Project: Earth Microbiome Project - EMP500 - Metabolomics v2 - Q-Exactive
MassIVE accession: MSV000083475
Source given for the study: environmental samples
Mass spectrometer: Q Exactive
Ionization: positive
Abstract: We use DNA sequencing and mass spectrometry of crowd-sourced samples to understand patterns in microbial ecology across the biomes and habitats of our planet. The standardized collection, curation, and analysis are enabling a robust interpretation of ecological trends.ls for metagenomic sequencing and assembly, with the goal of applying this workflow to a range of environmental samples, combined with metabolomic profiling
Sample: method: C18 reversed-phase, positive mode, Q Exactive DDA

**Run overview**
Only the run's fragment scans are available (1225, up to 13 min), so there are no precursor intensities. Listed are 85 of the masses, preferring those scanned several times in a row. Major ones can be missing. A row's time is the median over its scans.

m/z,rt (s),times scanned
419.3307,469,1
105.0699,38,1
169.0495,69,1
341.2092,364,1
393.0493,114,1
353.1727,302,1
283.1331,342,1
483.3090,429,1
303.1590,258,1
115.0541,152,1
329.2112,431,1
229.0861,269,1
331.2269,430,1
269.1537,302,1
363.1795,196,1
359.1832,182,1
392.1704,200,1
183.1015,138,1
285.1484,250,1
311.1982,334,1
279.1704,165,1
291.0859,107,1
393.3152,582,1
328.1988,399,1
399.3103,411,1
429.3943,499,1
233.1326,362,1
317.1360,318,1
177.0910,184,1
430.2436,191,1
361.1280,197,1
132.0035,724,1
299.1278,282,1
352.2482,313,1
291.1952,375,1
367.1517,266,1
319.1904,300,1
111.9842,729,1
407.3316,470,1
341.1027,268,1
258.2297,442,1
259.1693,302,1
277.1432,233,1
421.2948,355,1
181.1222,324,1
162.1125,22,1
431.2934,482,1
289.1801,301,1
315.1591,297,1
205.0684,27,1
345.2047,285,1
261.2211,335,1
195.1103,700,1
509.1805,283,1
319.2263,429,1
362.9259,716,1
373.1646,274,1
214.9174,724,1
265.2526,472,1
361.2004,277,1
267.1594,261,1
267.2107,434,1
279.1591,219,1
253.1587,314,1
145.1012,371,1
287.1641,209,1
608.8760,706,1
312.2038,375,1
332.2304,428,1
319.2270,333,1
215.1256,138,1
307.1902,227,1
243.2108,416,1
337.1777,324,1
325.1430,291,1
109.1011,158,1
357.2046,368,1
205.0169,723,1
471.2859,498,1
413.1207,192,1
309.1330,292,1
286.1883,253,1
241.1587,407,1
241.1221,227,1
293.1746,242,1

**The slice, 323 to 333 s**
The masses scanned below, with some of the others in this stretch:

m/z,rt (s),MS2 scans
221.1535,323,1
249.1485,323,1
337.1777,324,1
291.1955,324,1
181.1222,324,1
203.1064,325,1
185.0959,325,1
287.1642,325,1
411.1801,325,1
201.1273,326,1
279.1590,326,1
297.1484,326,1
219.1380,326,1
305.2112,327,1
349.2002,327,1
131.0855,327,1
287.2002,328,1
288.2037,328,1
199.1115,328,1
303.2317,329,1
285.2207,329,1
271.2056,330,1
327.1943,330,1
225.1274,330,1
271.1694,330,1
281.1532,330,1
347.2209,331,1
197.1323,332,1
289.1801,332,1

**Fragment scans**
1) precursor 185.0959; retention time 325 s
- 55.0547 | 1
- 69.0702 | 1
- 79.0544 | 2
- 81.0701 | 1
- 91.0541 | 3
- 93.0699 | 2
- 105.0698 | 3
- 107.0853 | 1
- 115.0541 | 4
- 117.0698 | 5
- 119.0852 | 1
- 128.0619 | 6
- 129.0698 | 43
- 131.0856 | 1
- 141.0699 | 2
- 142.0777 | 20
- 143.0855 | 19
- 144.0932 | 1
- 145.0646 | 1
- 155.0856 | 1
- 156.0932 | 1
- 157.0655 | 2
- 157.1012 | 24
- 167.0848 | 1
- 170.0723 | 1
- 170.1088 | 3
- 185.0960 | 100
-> The ion is C13H13O+. Possibly formed in the source.
Fragment ions:
- 185.0960 precursor
- 157.1012 C12H13+
- 157.0655 C11H9O+
- 143.0855 C11H11+
- 142.0777 C11H10+•
- 141.0699 C11H9+
- 129.0698 C10H9+
- 128.0619 C10H8+•
- 117.0698 C9H9+
- 115.0541 C9H7+
- 105.0698 C8H9+
- 91.0541 C7H7+

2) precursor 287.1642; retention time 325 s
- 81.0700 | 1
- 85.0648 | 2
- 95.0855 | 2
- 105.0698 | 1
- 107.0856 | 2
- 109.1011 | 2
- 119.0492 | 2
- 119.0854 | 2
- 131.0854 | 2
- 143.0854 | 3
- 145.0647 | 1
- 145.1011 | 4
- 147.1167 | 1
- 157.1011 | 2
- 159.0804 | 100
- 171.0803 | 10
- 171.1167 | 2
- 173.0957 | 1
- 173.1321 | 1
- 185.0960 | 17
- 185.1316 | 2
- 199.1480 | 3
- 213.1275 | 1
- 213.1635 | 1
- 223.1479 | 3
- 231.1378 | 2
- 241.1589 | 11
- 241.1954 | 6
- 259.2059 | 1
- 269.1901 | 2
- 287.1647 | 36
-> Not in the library, but it fragments like 1,4a-dimethyl-9-oxo-7-propan-2-yl-3,4,10,10a-tetrahydro-2H-phenanthrene-1-carboxylic acid (CC(C)c1ccc2c(c1)C(=O)CC1C(C)(C(=O)O)CCCC21C) offset by -28.0313 = -C2H4. So [M+H]+ of C18H22O3. Treat the relationship as a lead only.
Fragment ions:
- 287.1647 precursor
- 241.1589 C17H21O+
- 223.1479 C17H19+
- 213.1635 C16H21+
- 213.1275 C15H17O+
- 199.1480 C15H19+
- 185.0960 C13H13O+
- 173.1321 C13H17+
- 173.0957 C12H13O+
- 171.0803 C12H11O+
- 159.0804 C11H11O+
- 145.0647 C10H9O+
- 119.0854 C9H11+
- 119.0492 C8H7O+
- 107.0856 C8H11+

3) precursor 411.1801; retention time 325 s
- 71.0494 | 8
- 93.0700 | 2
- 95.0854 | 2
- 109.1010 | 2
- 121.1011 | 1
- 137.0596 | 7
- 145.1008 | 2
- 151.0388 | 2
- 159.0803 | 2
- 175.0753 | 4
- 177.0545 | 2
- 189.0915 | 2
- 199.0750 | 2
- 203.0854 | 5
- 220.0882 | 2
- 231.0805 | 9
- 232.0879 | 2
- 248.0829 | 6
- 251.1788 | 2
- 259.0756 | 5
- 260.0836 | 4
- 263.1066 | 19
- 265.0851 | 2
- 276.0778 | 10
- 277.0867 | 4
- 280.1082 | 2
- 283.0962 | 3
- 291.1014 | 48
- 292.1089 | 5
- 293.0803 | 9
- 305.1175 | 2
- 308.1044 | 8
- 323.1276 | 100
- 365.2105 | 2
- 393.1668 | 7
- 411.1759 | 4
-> The ion is C24H27O6+.
Fragment ions:
- 411.1759 precursor
- 323.1276 C20H19O4+
- 293.0803 C18H13O4+
- 291.1014 C19H15O3+
- 276.0778 C18H12O3+•
- 263.1066 C18H15O2+
- 231.0805 C17H11O+
- 203.0854 C16H11+
- 137.0596 C8H9O2+
- 71.0494 C4H7O+

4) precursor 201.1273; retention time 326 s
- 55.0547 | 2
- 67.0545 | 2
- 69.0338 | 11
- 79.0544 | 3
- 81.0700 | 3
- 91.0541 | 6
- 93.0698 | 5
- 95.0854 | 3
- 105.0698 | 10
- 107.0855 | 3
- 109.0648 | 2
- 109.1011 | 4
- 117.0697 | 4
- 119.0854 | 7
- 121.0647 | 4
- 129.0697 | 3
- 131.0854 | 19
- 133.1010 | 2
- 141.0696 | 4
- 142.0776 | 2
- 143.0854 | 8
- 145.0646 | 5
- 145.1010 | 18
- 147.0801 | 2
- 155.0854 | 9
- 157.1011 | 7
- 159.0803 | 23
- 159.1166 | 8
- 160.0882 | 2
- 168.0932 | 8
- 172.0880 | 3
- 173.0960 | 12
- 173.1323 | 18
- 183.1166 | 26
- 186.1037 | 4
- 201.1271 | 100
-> Level 3: related to the [M+H-H2O]+ ion of 8a-methyl-3,5-dimethylidene-dodecahydronaphtho[2,3-b]furan-2-one, C=C1C(=O)OC2CC3(C)CCCC(=C)C3CC12, with -CH2 (-14.0157 Da). Ion formula C14H17O+. The formula is firmer than the structure.
Fragment ions:
- 201.1271 precursor
- 183.1166 C14H15+
- 173.1323 C13H17+
- 173.0960 C12H13O+
- 168.0932 C13H12+•
- 159.0803 C11H11O+
- 157.1011 C12H13+
- 155.0854 C12H11+
- 147.0801 C10H11O+
- 145.0646 C10H9O+
- 143.0854 C11H11+
- 141.0696 C11H9+
- 129.0697 C10H9+
- 121.0647 C8H9O+
- 119.0854 C9H11+
- 117.0697 C9H9+
- 109.0648 C7H9O+
- 107.0855 C8H11+
- 105.0698 C8H9+
- 95.0854 C7H11+
- 93.0698 C7H9+
- 91.0541 C7H7+
- 81.0700 C6H9+
- 79.0544 C6H7+
- 69.0338 C4H5O+
- 67.0545 C5H7+
- 55.0547 C4H7+

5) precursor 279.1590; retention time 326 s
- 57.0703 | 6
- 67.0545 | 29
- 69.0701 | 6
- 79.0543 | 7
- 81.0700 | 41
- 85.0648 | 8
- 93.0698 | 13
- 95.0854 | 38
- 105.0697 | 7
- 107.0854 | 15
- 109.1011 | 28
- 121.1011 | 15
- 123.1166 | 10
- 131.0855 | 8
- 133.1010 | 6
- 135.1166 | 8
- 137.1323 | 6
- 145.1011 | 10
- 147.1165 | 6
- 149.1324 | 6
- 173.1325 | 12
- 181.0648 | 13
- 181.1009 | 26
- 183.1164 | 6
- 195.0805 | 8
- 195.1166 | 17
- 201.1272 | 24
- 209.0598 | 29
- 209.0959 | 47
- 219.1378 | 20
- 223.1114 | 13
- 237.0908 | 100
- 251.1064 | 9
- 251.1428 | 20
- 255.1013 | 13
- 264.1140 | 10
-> The ion is C16H23O4+.
Fragment ions:
- 219.1378 C14H19O2+
- 209.0959 C15H13O+
- 201.1272 C14H17O+
- 195.1166 C15H15+
- 195.0805 C14H11O+
- 183.1164 C14H15+
- 181.1009 C14H13+
- 181.0648 C13H9O+
- 173.1325 C13H17+
- 149.1324 C11H17+
- 137.1323 C10H17+
- 135.1166 C10H15+
- 123.1166 C9H15+
- 109.1011 C8H13+
- 107.0854 C8H11+
- 105.0697 C8H9+
- 95.0854 C7H11+
- 93.0698 C7H9+
- 85.0648 C5H9O+
- 81.0700 C6H9+
- 79.0543 C6H7+
- 69.0701 C5H9+
- 67.0545 C5H7+
- 57.0703 C4H9+

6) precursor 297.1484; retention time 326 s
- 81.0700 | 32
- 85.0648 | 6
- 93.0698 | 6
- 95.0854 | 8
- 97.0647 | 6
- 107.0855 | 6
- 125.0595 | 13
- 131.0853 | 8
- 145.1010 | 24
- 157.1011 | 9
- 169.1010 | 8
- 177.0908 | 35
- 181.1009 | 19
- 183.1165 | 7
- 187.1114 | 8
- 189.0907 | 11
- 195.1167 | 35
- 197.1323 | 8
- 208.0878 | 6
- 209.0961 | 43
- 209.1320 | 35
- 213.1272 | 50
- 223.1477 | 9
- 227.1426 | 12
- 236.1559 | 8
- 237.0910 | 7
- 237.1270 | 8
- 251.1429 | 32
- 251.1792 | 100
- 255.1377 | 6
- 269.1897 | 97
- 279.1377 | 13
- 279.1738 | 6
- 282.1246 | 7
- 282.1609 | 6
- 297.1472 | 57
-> Tentative composition C19H21O3+.
Fragment ions:
- 297.1472 precursor
- 279.1377 C19H19O2+
- 255.1377 C17H19O2+
- 251.1429 C18H19O+
- 237.1270 C17H17O+
- 237.0910 C16H13O2+
- 227.1426 C16H19O+
- 223.1477 C17H19+
- 213.1272 C15H17O+
- 209.1320 C16H17+
- 209.0961 C15H13O+
- 197.1323 C15H17+
- 195.1167 C15H15+
- 189.0907 C12H13O2+
- 187.1114 C13H15O+
- 183.1165 C14H15+
- 181.1009 C14H13+
- 177.0908 C11H13O2+
- 169.1010 C13H13+
- 157.1011 C12H13+
- 125.0595 C7H9O2+
- 107.0855 C8H11+
- 97.0647 C6H9O+
- 95.0854 C7H11+
- 93.0698 C7H9+
- 85.0648 C5H9O+
- 81.0700 C6H9+

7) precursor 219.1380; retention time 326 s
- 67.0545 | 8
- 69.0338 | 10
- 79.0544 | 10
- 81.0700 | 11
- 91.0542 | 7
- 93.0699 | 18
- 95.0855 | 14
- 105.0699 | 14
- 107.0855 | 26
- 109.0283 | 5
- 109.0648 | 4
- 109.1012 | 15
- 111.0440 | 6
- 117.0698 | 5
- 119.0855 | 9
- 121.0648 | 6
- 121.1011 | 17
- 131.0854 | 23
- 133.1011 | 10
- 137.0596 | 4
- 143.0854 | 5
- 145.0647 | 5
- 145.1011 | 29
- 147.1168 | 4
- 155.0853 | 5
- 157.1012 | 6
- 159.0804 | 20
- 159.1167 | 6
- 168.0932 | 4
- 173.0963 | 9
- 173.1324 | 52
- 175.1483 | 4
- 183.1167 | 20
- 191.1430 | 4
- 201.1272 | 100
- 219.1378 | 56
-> The ion is C14H19O2+.
Fragment ions:
- 219.1378 precursor
- 201.1272 C14H17O+
- 191.1430 C13H19O+
- 183.1167 C14H15+
- 175.1483 C13H19+
- 173.1324 C13H17+
- 173.0963 C12H13O+
- 159.0804 C11H11O+
- 157.1012 C12H13+
- 155.0853 C12H11+
- 145.0647 C10H9O+
- 143.0854 C11H11+
- 137.0596 C8H9O2+
- 121.0648 C8H9O+
- 119.0855 C9H11+
- 117.0698 C9H9+
- 111.0440 C6H7O2+
- 109.1012 C8H13+
- 109.0648 C7H9O+
- 109.0283 C6H5O2+
- 107.0855 C8H11+
- 105.0699 C8H9+
- 95.0855 C7H11+
- 93.0699 C7H9+
- 91.0542 C7H7+
- 81.0700 C6H9+
- 79.0544 C6H7+
- 69.0338 C4H5O+
- 67.0545 C5H7+

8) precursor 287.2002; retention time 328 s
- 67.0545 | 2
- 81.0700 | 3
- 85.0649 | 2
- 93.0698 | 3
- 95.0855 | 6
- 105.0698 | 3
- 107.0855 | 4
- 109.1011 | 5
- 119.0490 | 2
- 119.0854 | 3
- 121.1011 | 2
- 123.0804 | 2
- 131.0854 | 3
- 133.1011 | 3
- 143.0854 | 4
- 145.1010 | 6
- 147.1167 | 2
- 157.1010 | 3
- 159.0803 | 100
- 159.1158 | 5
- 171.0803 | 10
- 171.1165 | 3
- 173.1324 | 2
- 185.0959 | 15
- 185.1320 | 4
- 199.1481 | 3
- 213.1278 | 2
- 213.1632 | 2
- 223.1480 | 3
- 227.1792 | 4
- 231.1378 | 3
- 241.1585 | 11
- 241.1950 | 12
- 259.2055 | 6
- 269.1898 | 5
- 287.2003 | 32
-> The ion is C19H27O2+.
Fragment ions:
- 287.2003 precursor
- 269.1898 C19H25O+
- 259.2055 C18H27O+
- 241.1950 C18H25+
- 241.1585 C17H21O+
- 185.1320 C14H17+
- 185.0959 C13H13O+
- 171.0803 C12H11O+
- 159.0803 C11H11O+
- 109.1011 C8H13+
- 107.0855 C8H11+
- 95.0855 C7H11+

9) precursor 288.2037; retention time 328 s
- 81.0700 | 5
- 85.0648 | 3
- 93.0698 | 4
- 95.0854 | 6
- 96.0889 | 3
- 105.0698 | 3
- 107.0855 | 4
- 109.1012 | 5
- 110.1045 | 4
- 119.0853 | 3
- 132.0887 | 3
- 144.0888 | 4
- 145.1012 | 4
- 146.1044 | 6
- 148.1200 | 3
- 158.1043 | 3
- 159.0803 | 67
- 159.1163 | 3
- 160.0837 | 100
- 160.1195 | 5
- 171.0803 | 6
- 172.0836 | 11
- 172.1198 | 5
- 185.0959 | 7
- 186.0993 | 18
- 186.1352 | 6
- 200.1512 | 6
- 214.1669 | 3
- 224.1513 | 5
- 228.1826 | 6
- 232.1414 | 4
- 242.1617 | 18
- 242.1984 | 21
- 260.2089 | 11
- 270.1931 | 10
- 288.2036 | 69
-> Precursor loses H2O to 270.1931, CO to 260.2089, CH2O2 to 242.1984, C2H6O to 242.1617. Small ions: 109.1012 C8H13+, 95.0854 C7H11+. No confident formula. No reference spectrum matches.

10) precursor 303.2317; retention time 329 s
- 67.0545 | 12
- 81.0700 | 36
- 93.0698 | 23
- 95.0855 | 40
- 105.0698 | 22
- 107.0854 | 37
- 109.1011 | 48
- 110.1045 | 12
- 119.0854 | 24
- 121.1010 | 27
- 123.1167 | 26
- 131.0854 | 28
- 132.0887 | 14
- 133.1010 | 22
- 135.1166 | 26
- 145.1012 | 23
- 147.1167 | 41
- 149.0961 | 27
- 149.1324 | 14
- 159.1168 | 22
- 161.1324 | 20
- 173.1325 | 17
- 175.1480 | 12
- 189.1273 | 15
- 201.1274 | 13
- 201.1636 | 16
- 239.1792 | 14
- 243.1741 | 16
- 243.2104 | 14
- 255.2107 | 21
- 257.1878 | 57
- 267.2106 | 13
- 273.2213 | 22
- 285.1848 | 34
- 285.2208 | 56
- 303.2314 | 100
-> The ion is C20H31O2+.
Fragment ions:
- 303.2314 precursor
- 285.2208 C20H29O+
- 273.2213 C19H29O+
- 267.2106 C20H27+
- 255.2107 C19H27+
- 243.2104 C18H27+
- 243.1741 C17H23O+
- 239.1792 C18H23+
- 201.1636 C15H21+
- 201.1274 C14H17O+
- 189.1273 C13H17O+
- 175.1480 C13H19+
- 173.1325 C13H17+
- 161.1324 C12H17+
- 149.1324 C11H17+
- 149.0961 C10H13O+
- 135.1166 C10H15+
- 123.1167 C9H15+
- 119.0854 C9H11+
- 109.1011 C8H13+
- 107.0854 C8H11+
- 105.0698 C8H9+
- 95.0855 C7H11+
- 93.0698 C7H9+
- 81.0700 C6H9+
- 67.0545 C5H7+

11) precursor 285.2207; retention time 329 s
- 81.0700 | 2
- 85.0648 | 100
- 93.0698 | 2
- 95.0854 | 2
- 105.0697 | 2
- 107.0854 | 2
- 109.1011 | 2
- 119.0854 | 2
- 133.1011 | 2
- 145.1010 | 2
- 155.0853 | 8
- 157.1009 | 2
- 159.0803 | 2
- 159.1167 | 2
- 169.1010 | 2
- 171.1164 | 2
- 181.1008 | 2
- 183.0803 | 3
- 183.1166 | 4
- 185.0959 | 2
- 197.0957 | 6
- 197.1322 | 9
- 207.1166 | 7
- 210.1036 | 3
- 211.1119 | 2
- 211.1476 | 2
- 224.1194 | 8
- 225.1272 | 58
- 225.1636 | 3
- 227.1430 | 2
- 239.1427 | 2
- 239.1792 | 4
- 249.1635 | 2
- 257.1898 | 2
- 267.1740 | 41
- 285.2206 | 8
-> Small ions: 155.0853 C12H11+, 85.0648 C5H9O+. No confident formula. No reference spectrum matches.

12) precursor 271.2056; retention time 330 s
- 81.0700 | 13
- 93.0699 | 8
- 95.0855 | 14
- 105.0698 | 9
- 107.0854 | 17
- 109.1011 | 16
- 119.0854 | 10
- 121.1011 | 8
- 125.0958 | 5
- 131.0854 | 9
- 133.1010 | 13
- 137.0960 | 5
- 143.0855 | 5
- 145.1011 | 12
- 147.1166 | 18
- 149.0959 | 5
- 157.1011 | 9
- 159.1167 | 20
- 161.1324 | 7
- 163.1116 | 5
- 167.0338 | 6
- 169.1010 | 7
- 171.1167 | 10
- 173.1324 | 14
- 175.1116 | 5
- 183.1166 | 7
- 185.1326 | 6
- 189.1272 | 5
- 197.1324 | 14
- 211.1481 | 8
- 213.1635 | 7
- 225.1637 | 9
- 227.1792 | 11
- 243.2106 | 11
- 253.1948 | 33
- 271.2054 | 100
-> The ion is C19H27O+. Likely class: Steroids and steroid derivatives.
Fragment ions:
- 271.2054 precursor
- 253.1948 C19H25+
- 243.2106 C18H27+
- 227.1792 C17H23+
- 225.1637 C17H21+
- 213.1635 C16H21+
- 211.1481 C16H19+
- 197.1324 C15H17+
- 189.1272 C13H17O+
- 185.1326 C14H17+
- 183.1166 C14H15+
- 175.1116 C12H15O+
- 173.1324 C13H17+
- 171.1167 C13H15+
- 169.1010 C13H13+
- 163.1116 C11H15O+
- 161.1324 C12H17+
- 157.1011 C12H13+
- 149.0959 C10H13O+
- 143.0855 C11H11+
- 137.0960 C9H13O+
- 125.0958 C8H13O+
- 119.0854 C9H11+
- 109.1011 C8H13+
- 107.0854 C8H11+
- 105.0698 C8H9+
- 95.0855 C7H11+
- 93.0699 C7H9+
- 81.0700 C6H9+

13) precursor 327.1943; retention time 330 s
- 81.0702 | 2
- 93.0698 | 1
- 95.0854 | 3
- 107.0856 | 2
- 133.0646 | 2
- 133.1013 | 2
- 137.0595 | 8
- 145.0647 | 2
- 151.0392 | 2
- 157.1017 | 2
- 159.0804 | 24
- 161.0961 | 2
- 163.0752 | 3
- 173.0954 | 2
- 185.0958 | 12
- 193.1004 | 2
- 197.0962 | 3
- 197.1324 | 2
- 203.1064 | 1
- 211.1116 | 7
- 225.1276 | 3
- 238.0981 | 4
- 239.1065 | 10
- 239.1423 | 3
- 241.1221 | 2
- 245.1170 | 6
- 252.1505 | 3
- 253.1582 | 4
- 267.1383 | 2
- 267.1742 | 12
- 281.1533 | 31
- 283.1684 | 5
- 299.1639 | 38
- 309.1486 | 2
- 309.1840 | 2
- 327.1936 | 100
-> The ion is C21H27O3+.
Fragment ions:
- 327.1936 precursor
- 309.1840 C21H25O2+
- 299.1639 C19H23O3+
- 283.1684 C19H23O2+
- 281.1533 C19H21O2+
- 267.1742 C19H23O+
- 267.1383 C18H19O2+
- 253.1582 C18H21O+
- 245.1170 C15H17O3+
- 241.1221 C16H17O2+
- 239.1423 C17H19O+
- 239.1065 C16H15O2+
- 225.1276 C16H17O+
- 211.1116 C15H15O+
- 197.1324 C15H17+
- 197.0962 C14H13O+
- 193.1004 C15H13+
- 185.0958 C13H13O+
- 173.0954 C12H13O+
- 163.0752 C10H11O2+
- 159.0804 C11H11O+
- 157.1017 C12H13+
- 151.0392 C8H7O3+
- 145.0647 C10H9O+
- 137.0595 C8H9O2+
- 133.0646 C9H9O+
- 107.0856 C8H11+
- 95.0854 C7H11+
- 81.0702 C6H9+

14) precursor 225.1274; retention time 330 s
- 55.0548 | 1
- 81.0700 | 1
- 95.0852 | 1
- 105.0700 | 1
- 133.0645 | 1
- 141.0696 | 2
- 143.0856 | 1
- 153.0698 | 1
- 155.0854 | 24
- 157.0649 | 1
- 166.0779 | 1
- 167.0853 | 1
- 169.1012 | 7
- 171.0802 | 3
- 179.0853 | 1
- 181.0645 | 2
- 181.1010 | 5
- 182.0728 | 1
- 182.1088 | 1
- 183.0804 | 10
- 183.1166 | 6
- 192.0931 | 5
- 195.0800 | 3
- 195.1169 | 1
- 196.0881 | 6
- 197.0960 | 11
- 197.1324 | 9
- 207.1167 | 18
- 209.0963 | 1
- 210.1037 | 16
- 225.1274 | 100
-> The ion is C16H17O+.
Fragment ions:
- 225.1274 precursor
- 210.1037 C15H14O+•
- 207.1167 C16H15+
- 197.1324 C15H17+
- 197.0960 C14H13O+
- 196.0881 C14H12O+•
- 195.1169 C15H15+
- 195.0800 C14H11O+
- 192.0931 C15H12+•
- 183.1166 C14H15+
- 183.0804 C13H11O+
- 181.1010 C14H13+
- 181.0645 C13H9O+
- 179.0853 C14H11+
- 171.0802 C12H11O+
- 169.1012 C13H13+
- 155.0854 C12H11+
- 143.0856 C11H11+
- 141.0696 C11H9+

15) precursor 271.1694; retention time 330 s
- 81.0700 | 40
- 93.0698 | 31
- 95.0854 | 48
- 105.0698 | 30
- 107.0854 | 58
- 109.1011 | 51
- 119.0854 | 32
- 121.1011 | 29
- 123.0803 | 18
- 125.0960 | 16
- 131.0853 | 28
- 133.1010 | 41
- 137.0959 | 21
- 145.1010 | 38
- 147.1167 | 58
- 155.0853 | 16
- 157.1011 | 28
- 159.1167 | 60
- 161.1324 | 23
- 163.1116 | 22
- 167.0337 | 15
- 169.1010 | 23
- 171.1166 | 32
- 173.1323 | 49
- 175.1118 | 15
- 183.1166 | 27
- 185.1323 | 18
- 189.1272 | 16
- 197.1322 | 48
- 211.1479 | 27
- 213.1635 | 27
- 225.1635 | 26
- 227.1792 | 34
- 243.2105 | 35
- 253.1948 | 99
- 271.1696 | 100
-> Tentative composition C18H23O2+.
Fragment ions:
- 271.1696 precursor
- 227.1792 C17H23+
- 225.1635 C17H21+
- 213.1635 C16H21+
- 211.1479 C16H19+
- 197.1322 C15H17+
- 189.1272 C13H17O+
- 185.1323 C14H17+
- 183.1166 C14H15+
- 175.1118 C12H15O+
- 173.1323 C13H17+
- 171.1166 C13H15+
- 169.1010 C13H13+
- 163.1116 C11H15O+
- 161.1324 C12H17+
- 157.1011 C12H13+
- 155.0853 C12H11+
- 137.0959 C9H13O+
- 125.0960 C8H13O+
- 123.0803 C8H11O+
- 119.0854 C9H11+
- 109.1011 C8H13+
- 107.0854 C8H11+
- 105.0698 C8H9+
- 95.0854 C7H11+
- 93.0698 C7H9+
- 81.0700 C6H9+

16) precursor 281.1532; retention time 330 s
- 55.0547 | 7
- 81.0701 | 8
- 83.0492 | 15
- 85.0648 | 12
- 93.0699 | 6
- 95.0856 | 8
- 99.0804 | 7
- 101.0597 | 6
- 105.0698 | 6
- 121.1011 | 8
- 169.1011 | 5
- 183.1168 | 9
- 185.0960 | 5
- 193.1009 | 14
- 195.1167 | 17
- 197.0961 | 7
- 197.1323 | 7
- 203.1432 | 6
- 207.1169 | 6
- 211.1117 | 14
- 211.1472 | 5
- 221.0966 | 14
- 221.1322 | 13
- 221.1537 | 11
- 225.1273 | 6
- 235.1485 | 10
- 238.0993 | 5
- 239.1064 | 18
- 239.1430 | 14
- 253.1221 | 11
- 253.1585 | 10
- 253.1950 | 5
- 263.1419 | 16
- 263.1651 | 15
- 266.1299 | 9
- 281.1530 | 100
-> The ion is C19H21O2+.
Fragment ions:
- 281.1530 precursor
- 266.1299 C18H18O2+•
- 253.1585 C18H21O+
- 253.1221 C17H17O2+
- 239.1430 C17H19O+
- 239.1064 C16H15O2+
- 238.0993 C16H14O2+•
- 235.1485 C18H19+
- 225.1273 C16H17O+
- 221.1322 C17H17+
- 221.0966 C16H13O+
- 211.1472 C16H19+
- 211.1117 C15H15O+
- 207.1169 C16H15+
- 197.1323 C15H17+
- 197.0961 C14H13O+
- 195.1167 C15H15+
- 193.1009 C15H13+
- 185.0960 C13H13O+
- 183.1168 C14H15+
- 169.1011 C13H13+
- 105.0698 C8H9+
- 101.0597 C5H9O2+
- 99.0804 C6H11O+
- 95.0856 C7H11+
- 93.0699 C7H9+
- 85.0648 C5H9O+
- 83.0492 C5H7O+
- 81.0701 C6H9+
- 55.0547 C4H7+

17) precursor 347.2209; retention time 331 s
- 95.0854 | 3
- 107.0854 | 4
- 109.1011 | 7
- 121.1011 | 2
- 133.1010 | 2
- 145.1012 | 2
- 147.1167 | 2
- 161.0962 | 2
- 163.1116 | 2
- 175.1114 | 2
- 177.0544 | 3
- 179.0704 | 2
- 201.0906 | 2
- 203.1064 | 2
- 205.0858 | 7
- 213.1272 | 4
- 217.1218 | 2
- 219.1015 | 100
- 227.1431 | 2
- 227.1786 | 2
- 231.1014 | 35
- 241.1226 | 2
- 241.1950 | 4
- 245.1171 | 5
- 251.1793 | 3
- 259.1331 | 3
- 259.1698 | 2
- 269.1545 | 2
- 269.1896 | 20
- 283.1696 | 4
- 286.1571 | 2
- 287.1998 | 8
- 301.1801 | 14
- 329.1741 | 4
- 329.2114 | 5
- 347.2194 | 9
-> Likely formula C21H30O4 ([M+H]+, ion C21H31O4+).
Fragment ions:
- 347.2194 precursor
- 329.2114 C21H29O3+
- 301.1801 C19H25O3+
- 287.1998 C19H27O2+
- 269.1896 C19H25O+
- 245.1171 C15H17O3+
- 241.1950 C18H25+
- 231.1014 C14H15O3+
- 219.1015 C13H15O3+
- 213.1272 C15H17O+
- 205.0858 C12H13O3+
- 109.1011 C8H13+

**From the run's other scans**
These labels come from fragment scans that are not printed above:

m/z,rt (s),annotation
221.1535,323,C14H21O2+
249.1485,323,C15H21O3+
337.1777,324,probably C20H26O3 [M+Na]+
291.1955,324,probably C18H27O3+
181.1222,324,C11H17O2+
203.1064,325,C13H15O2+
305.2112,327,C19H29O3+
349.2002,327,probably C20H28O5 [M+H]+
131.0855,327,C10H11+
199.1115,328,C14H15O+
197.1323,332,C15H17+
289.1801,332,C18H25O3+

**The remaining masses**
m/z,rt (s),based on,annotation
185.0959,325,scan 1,C13H13O+
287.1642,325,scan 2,probably C18H22O3 [M+H]+
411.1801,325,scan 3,C24H27O6+
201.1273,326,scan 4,C14H17O+
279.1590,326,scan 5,C16H23O4+
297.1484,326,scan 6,tentatively C19H21O3+
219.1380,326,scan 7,C14H19O2+
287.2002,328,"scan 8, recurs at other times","C19H27O2+ (perhaps background, or a peak's tail)"
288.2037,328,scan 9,not assigned
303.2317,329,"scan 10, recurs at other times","C20H31O2+ (perhaps background, or a peak's tail)"
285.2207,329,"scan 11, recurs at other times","not assigned (perhaps background, or a peak's tail)"
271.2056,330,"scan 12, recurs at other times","C19H27O+ (perhaps background, or a peak's tail)"
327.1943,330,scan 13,C21H27O3+
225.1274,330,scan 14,C16H17O+
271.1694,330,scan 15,tentatively C18H23O2+
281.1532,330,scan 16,C19H21O2+
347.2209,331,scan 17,probably C21H30O4 [M+H]+